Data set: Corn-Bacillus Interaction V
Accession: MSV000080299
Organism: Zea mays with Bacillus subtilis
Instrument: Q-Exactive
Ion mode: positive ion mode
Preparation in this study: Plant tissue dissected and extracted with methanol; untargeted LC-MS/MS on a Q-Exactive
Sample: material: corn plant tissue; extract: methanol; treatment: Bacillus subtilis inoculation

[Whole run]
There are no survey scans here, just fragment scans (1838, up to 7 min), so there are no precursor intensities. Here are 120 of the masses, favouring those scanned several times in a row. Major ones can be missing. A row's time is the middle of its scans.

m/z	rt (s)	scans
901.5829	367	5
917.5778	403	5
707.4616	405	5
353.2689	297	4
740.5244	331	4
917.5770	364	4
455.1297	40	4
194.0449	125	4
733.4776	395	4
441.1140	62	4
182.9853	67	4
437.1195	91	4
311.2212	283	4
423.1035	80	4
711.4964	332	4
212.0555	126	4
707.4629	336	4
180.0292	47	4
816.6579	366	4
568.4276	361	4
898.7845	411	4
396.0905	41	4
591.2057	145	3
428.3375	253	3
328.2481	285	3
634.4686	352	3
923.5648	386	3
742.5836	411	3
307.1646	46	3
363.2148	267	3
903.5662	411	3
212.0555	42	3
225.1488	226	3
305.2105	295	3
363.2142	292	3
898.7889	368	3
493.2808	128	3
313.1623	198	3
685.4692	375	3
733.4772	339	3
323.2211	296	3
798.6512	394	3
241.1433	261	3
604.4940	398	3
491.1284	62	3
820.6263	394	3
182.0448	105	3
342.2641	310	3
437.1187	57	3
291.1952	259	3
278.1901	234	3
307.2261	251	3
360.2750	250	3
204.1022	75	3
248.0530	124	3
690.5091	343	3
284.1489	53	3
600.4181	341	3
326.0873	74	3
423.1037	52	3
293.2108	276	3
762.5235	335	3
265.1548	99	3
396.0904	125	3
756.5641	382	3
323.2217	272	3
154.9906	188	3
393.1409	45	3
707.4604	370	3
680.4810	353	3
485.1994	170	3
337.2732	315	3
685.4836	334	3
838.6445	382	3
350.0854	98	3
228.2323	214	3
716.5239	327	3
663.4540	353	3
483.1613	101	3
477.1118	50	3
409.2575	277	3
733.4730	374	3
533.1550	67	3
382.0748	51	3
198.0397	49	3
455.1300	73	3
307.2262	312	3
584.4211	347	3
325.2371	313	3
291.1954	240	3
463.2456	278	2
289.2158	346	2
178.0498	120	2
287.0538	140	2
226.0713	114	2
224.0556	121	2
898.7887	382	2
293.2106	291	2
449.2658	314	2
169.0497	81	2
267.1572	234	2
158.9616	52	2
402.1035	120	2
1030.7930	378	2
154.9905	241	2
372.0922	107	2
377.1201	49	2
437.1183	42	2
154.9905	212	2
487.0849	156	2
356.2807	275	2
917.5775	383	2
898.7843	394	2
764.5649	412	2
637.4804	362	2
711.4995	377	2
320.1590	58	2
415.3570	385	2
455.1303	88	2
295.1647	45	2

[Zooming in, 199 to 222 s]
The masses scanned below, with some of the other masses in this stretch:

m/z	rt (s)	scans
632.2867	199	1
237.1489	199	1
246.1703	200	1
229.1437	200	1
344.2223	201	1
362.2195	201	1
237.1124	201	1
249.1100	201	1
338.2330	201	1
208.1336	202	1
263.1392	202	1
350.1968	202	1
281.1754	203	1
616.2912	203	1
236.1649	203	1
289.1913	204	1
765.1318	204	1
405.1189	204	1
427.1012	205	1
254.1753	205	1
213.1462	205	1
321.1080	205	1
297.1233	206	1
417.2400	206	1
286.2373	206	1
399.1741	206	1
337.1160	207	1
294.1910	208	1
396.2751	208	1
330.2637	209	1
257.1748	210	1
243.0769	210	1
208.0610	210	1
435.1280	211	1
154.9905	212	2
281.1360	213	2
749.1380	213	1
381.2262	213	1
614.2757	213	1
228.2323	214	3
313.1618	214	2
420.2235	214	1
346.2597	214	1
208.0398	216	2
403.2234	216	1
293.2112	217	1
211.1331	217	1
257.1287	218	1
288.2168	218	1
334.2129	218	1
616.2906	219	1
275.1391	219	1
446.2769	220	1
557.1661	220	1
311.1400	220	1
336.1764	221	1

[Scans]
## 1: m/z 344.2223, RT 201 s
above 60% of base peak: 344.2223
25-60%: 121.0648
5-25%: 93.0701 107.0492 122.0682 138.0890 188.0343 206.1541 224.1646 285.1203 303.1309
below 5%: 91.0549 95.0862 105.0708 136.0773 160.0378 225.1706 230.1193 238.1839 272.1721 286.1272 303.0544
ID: Tentative composition C21H30NO3+. A better scan would help confirm this.
Fragment ions: 344.2223: C21H30NO3+ precursor; 224.1646: C13H22NO2+; 206.1541: C13H20NO+; 188.0343: C10H6NO3+; 121.0648: C8H9O+; 107.0492: C7H7O+; 93.0701: C7H9+

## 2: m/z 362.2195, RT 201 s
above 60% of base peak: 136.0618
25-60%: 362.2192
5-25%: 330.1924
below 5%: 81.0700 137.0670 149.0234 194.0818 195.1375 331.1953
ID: Unassigned.

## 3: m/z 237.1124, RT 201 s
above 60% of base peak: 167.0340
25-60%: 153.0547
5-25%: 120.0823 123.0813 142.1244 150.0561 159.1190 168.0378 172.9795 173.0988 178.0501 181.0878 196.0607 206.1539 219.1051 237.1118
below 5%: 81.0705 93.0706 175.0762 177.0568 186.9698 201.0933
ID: Tentative composition C13H17O4+.
Fragment ions: 237.1118: C13H17O4+ precursor; 167.0340: C8H7O4+ (C5H10 lost); 153.0547: C8H9O3+ (C5H8O lost); 123.0813: C8H11O+; 93.0706: C7H9+

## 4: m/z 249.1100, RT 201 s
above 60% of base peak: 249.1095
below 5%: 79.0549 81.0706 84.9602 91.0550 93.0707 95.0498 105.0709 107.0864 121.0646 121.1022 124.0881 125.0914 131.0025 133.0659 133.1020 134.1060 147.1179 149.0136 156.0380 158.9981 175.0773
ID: C12H18NaO4+; most likely C12H18O4 as [M+Na]+. No structure assigned.
Fragment ions: 249.1095: C12H18NaO4+ precursor; 147.1179: C11H15+; 133.1020: C10H13+; 133.0659: C9H9O+; 121.1022: C9H13+; 121.0646: C8H9O+; 107.0864: C8H11+; 105.0709: C8H9+; 95.0498: C6H7O+; 93.0707: C7H9+; 91.0550: C7H7+; 81.0706: C6H9+; 79.0549: C6H7+
Ranked candidates for C12H18O4 [M+Na]+: 2-[2-(2-phenoxyethoxy)ethoxy]ethanol, OCCOCCOCCOc1ccccc1, p=0.35; other, p=0.65

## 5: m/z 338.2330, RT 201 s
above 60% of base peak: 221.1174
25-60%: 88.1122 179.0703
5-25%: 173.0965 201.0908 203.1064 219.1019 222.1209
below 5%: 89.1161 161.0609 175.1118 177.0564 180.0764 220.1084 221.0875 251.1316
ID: Tentative composition C19H32NO4+.
Fragment ions: 221.1174: C13H17O3+; 179.0703: C10H11O3+; 175.1118: C12H15O+; 173.0965: C12H13O+; 88.1122: C5H14N+

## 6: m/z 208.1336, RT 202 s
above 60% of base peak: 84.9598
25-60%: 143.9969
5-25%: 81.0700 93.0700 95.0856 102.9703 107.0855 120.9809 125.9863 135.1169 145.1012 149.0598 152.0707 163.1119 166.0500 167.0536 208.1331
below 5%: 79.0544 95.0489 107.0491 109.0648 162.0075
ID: Tentative composition C12H18NO2+. This spectrum alone may not be enough to confirm it. Much of the strong signal is not assigned to this ion.

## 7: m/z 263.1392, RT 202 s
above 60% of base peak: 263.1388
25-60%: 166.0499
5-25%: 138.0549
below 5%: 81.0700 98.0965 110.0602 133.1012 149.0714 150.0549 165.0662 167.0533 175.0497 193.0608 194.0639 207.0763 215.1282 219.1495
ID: Tentative composition C14H19N2O3+. A better scan would help confirm this.
Fragment ions: 263.1388: C14H19N2O3+ precursor; 219.1495: C13H19N2O+ (CO2 lost); 193.0608: C9H9N2O3+ (C5H10 lost); 166.0499: C8H8NO3+ (C6H11N lost); 150.0549: C8H8NO2+; 138.0549: C7H8NO2+; 110.0602: C6H8NO+; 98.0965: C6H12N+
Ranked candidates for C14H18N2O3 [M+H]+: Methohexital, C=CCC1(C(C)C#CCC)C(=O)NC(=O)N(C)C1=O, p=0.35; other, p=0.65

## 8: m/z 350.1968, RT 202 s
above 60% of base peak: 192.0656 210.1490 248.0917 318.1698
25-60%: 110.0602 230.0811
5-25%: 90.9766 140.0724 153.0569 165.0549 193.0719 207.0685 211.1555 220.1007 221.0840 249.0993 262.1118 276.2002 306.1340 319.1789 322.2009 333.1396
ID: Formula candidates: C19H28NO5+ 0.35. Precursor loses CO to 322.2009, CH4O to 318.1698.

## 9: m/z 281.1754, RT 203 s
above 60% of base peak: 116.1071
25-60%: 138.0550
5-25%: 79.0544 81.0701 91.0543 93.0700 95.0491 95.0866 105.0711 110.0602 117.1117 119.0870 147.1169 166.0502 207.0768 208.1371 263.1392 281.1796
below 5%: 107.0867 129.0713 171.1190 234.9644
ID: Composition C16H25O4+; not identified further. A better scan would help confirm this. Much of the strong signal is not assigned to this ion.

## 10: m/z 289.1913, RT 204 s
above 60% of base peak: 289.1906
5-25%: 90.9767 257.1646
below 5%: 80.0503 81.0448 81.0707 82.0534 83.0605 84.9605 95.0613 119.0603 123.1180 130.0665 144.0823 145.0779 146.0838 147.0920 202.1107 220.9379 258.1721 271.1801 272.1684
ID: Tentative composition C17H25N2O2+.
Fragment ions: 289.1906: C17H25N2O2+ precursor; 271.1801: C17H23N2O+ (H2O lost); 258.1721: C16H22N2O+•; 257.1646: C16H21N2O+ (CH4O lost); 202.1107: C12H14N2O+•; 147.0920: C9H11N2+; 146.0838: C9H10N2+•; 119.0603: C7H7N2+; 95.0613: C5H7N2+; 83.0605: C4H7N2+; 81.0707: C6H9+; 81.0448: C4H5N2+; 80.0503: C5H6N+

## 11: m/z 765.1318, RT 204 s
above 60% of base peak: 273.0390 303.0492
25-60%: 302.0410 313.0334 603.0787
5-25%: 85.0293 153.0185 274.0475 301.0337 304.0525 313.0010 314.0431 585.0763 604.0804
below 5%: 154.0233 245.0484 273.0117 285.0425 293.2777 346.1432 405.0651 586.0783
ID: C36H29O19+; most likely C36H28O19 as [M+H]+. No structure assigned. Class: Flavonoids.
Fragment ions: 603.0787: C30H19O14+; 585.0763: C23H21O18+; 314.0431: C16H10O7+•; 313.0334: C16H9O7+; 303.0492: C15H11O7+; 302.0410: C15H10O7+•; 301.0337: C15H9O7+; 274.0475: C14H10O6+•; 273.0390: C14H9O6+; 153.0185: C7H5O4+; 85.0293: C4H5O2+
Ranked candidates for C36H28O19 [M+H]+: O=C1c2c(O)cc(O)cc2OC2(c3ccc(OC4OC(CO)C(O)C(O)C4O)c(O)c3)Oc3ccc(-c4oc5cc(O)cc(O)c5c(=O)c4O)cc3OC12O, p=0.06; O=C1c2c(O)cc(O)cc2OC2(c3ccc(O)c(O)c3)OC12c1c(O)cc(O)c2c(=O)c(O)c(-c3ccc(OC4OC(CO)C(O)C(O)C4O)c(O)c3)oc12, p=0.05; O=C1c2c(O)cc(O)cc2OC2(c3ccc(O)c(O)c3)Oc3ccc(-c4oc5cc(O)cc(O)c5c(=O)c4OC4OC(CO)C(O)C(O)C4O)cc3OC12O (in silico), p=0.03; other, p=0.86

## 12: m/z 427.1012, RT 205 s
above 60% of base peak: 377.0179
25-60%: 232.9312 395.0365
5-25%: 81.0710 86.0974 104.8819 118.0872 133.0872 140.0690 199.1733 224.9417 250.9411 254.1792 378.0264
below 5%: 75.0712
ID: Tentative composition C20H20NaO9+. This ion alone may not settle the call. Much of the strong signal is not assigned to this ion.

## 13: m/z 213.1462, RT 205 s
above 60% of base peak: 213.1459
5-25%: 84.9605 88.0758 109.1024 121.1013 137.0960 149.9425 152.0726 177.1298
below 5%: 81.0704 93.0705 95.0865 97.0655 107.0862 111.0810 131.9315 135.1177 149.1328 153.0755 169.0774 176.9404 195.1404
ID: No confident match or formula.

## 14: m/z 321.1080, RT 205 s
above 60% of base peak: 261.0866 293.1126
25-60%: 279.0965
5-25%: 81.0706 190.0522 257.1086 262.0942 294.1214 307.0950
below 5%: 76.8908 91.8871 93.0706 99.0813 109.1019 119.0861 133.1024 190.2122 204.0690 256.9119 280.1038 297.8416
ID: Formula candidates: C15H17N2O6+ 0.50. Precursor loses CO to 293.1126, C2H2O to 279.0965, C2H4O2 to 261.0866. Fragments with one fitting formula: 81.0706 C6H9+.

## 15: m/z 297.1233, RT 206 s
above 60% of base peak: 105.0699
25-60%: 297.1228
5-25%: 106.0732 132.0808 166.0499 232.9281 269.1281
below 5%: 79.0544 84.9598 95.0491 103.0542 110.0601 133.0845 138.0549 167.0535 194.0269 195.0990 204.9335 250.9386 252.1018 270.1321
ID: Tentative composition C17H17N2O3+.
Fragment ions: 297.1228: C17H17N2O3+ precursor; 269.1281: C16H17N2O2+ (CO lost); 166.0499: C8H8NO3+; 132.0808: C9H10N+; 105.0699: C8H9+
Ranked candidates: CCc1cc(=O)oc2nc(CCc3ccccc3)[nH]c(=O)c12 as [M+H]+, p=0.05; COc1cc2c(cc1O)N=CC1CC3C=CC=CC3N1C2=O as [M+H]+, p=0.04; O=C(O)C1=CC(=CC=NCCc2ccccc2)CC(C(=O)O)N1 as [M+H-H2O]+, p=0.04; other, p=0.87

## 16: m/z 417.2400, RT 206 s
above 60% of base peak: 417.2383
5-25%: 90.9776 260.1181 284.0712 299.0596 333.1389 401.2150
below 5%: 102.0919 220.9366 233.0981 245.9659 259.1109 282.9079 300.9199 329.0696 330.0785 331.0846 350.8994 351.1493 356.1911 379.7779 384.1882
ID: Fragments with one fitting formula: 102.0919 C5H12NO+.

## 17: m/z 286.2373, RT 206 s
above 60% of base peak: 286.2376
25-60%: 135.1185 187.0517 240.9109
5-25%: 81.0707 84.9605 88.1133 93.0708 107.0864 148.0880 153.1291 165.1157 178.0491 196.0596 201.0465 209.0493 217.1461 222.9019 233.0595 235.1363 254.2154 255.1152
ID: Tentative composition C16H32NO3+. This spectrum alone may not be enough to confirm it. Much of the strong signal is not assigned to this ion.

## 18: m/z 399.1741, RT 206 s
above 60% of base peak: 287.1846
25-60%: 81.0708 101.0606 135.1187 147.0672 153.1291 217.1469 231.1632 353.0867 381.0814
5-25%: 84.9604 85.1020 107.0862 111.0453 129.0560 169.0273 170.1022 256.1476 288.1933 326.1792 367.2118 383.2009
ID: Fragments with one fitting formula: 107.0862 C8H11+, 101.0606 C5H9O2+, 85.1020 C6H13+, 81.0708 C6H9+.

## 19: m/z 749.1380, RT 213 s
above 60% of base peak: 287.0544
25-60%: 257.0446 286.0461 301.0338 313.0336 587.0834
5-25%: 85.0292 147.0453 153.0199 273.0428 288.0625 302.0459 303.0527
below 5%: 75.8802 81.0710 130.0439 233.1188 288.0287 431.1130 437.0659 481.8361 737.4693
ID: C36H29O18+; most likely C36H28O18 as [M+H]+. No structure assigned. Class: Flavonoids.
Fragment ions: 587.0834: C30H19O13+; 313.0336: C16H9O7+; 301.0338: C15H9O7+; 288.0625: C15H12O6+•; 287.0544: C15H11O6+; 286.0461: C15H10O6+•; 257.0446: C14H9O5+; 85.0292: C4H5O2+

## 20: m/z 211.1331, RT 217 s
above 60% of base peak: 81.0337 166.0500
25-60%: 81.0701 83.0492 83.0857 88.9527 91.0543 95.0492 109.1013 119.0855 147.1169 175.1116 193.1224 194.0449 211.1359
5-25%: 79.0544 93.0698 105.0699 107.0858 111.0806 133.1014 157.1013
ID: Tentatively 2-furan-octanoic acid, O=C(O)CCCCCCCc1ccco1 (C12H18O3, [M+H]+).
Fragment ions: 193.1224: C12H17O2+ (H2O lost); 175.1116: C12H15O+ (2 H2O lost); 157.1013: C12H13+ (3 H2O lost); 147.1169: C11H15+ (CH2O2 + H2O lost); 133.1014: C10H13+ (C2H6O3 lost); 119.0855: C9H11+ (C3H8O3 lost); 111.0806: C7H11O+; 109.1013: C8H13+; 107.0858: C8H11+; 105.0699: C8H9+; 95.0492: C6H7O+; 93.0698: C7H9+; 91.0543: C7H7+; 83.0857: C6H11+; 83.0492: C5H7O+; 81.0701: C6H9+; 81.0337: C5H5O+; 79.0544: C6H7+
Ranked candidates for C12H18O3 [M+H]+: 2-furan-octanoic acid, O=C(O)CCCCCCCc1ccco1, p=0.52; other, p=0.48

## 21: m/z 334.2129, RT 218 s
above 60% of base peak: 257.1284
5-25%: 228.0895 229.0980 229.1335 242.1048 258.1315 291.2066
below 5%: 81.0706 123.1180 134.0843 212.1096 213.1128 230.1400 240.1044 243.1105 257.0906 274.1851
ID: Tentative composition C18H28N3O3+.
Fragment ions: 291.2066: C17H27N2O2+ (HNCO lost); 257.1284: C15H17N2O2+; 229.1335: C14H17N2O+

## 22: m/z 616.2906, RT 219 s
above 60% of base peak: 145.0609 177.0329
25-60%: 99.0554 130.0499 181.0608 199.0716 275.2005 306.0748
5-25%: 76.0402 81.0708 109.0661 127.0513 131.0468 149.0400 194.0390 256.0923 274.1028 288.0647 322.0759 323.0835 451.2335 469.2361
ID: Fragments with one fitting formula: 145.0609 C5H9N2O3+, 130.0499 C5H8NO3+, 99.0554 C4H7N2O+, 81.0708 C6H9+, 76.0402 C2H6NO2+.

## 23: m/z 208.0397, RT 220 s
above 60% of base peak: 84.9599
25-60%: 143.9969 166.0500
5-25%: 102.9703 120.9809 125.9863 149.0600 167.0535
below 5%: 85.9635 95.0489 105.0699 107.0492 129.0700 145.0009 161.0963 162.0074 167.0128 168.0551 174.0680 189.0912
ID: Reads as calcium adduct ion (CaC7H10N3O2+). A better scan would help confirm this.

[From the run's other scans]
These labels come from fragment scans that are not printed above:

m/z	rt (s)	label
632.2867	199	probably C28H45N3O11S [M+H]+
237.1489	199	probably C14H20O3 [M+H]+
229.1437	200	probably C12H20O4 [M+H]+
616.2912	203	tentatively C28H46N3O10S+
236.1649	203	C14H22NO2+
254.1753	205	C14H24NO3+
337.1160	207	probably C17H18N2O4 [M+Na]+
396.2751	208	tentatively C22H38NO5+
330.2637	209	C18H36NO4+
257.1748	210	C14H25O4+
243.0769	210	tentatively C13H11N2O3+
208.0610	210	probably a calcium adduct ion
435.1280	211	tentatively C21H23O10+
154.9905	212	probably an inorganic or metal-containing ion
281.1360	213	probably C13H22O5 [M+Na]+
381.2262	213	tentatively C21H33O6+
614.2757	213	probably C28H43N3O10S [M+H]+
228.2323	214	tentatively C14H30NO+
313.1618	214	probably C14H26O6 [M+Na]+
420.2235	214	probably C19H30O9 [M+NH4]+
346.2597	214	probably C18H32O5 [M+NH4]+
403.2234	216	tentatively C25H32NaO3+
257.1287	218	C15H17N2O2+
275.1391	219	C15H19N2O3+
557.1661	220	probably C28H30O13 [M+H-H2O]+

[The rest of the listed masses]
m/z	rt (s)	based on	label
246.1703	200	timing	probably [M+NH4]+ of the molecule that gives 229.1437 (C12H20O4)
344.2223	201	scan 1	tentatively C21H30NO3+
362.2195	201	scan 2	unknown
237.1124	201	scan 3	tentatively C13H17O4+
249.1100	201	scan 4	probably C12H18O4 [M+Na]+
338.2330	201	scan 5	tentatively C19H32NO4+
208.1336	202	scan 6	tentatively C12H18NO2+ (the spectrum may be mixed)
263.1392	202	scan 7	tentatively C14H19N2O3+
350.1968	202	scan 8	unknown
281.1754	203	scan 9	probably C16H25O4+ (the spectrum may be mixed)
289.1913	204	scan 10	tentatively C17H25N2O2+
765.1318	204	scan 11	probably C36H28O19 [M+H]+
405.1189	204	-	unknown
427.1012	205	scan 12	tentatively C20H20NaO9+ (the spectrum may be mixed)
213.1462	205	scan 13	unknown
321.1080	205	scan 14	unknown
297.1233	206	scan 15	tentatively C17H17N2O3+
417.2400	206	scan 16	unknown
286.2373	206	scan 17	tentatively C16H32NO3+ (the spectrum may be mixed)
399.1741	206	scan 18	unknown
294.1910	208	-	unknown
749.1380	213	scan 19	probably C36H28O18 [M+H]+
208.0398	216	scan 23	probably a calcium adduct ion
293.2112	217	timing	probably [M+H-2H2O]+ of the molecule that gives 346.2597 (C18H32O5)
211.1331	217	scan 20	tentatively 2-furan-octanoic acid, C12H18O3 [M+H]+
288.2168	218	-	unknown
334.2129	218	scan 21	tentatively C18H28N3O3+
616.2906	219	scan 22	unknown
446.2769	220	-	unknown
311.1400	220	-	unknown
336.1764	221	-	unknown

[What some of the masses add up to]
- At 200 s, 2 masses probably come from one molecule, C12H20O4: 229.1437 [M+H]+ and 246.1703 [M+NH4]+.
- At 214 s, 2 masses probably come from one molecule, C18H32O5: 346.2597 [M+NH4]+ and 293.2112 [M+H-2H2O]+.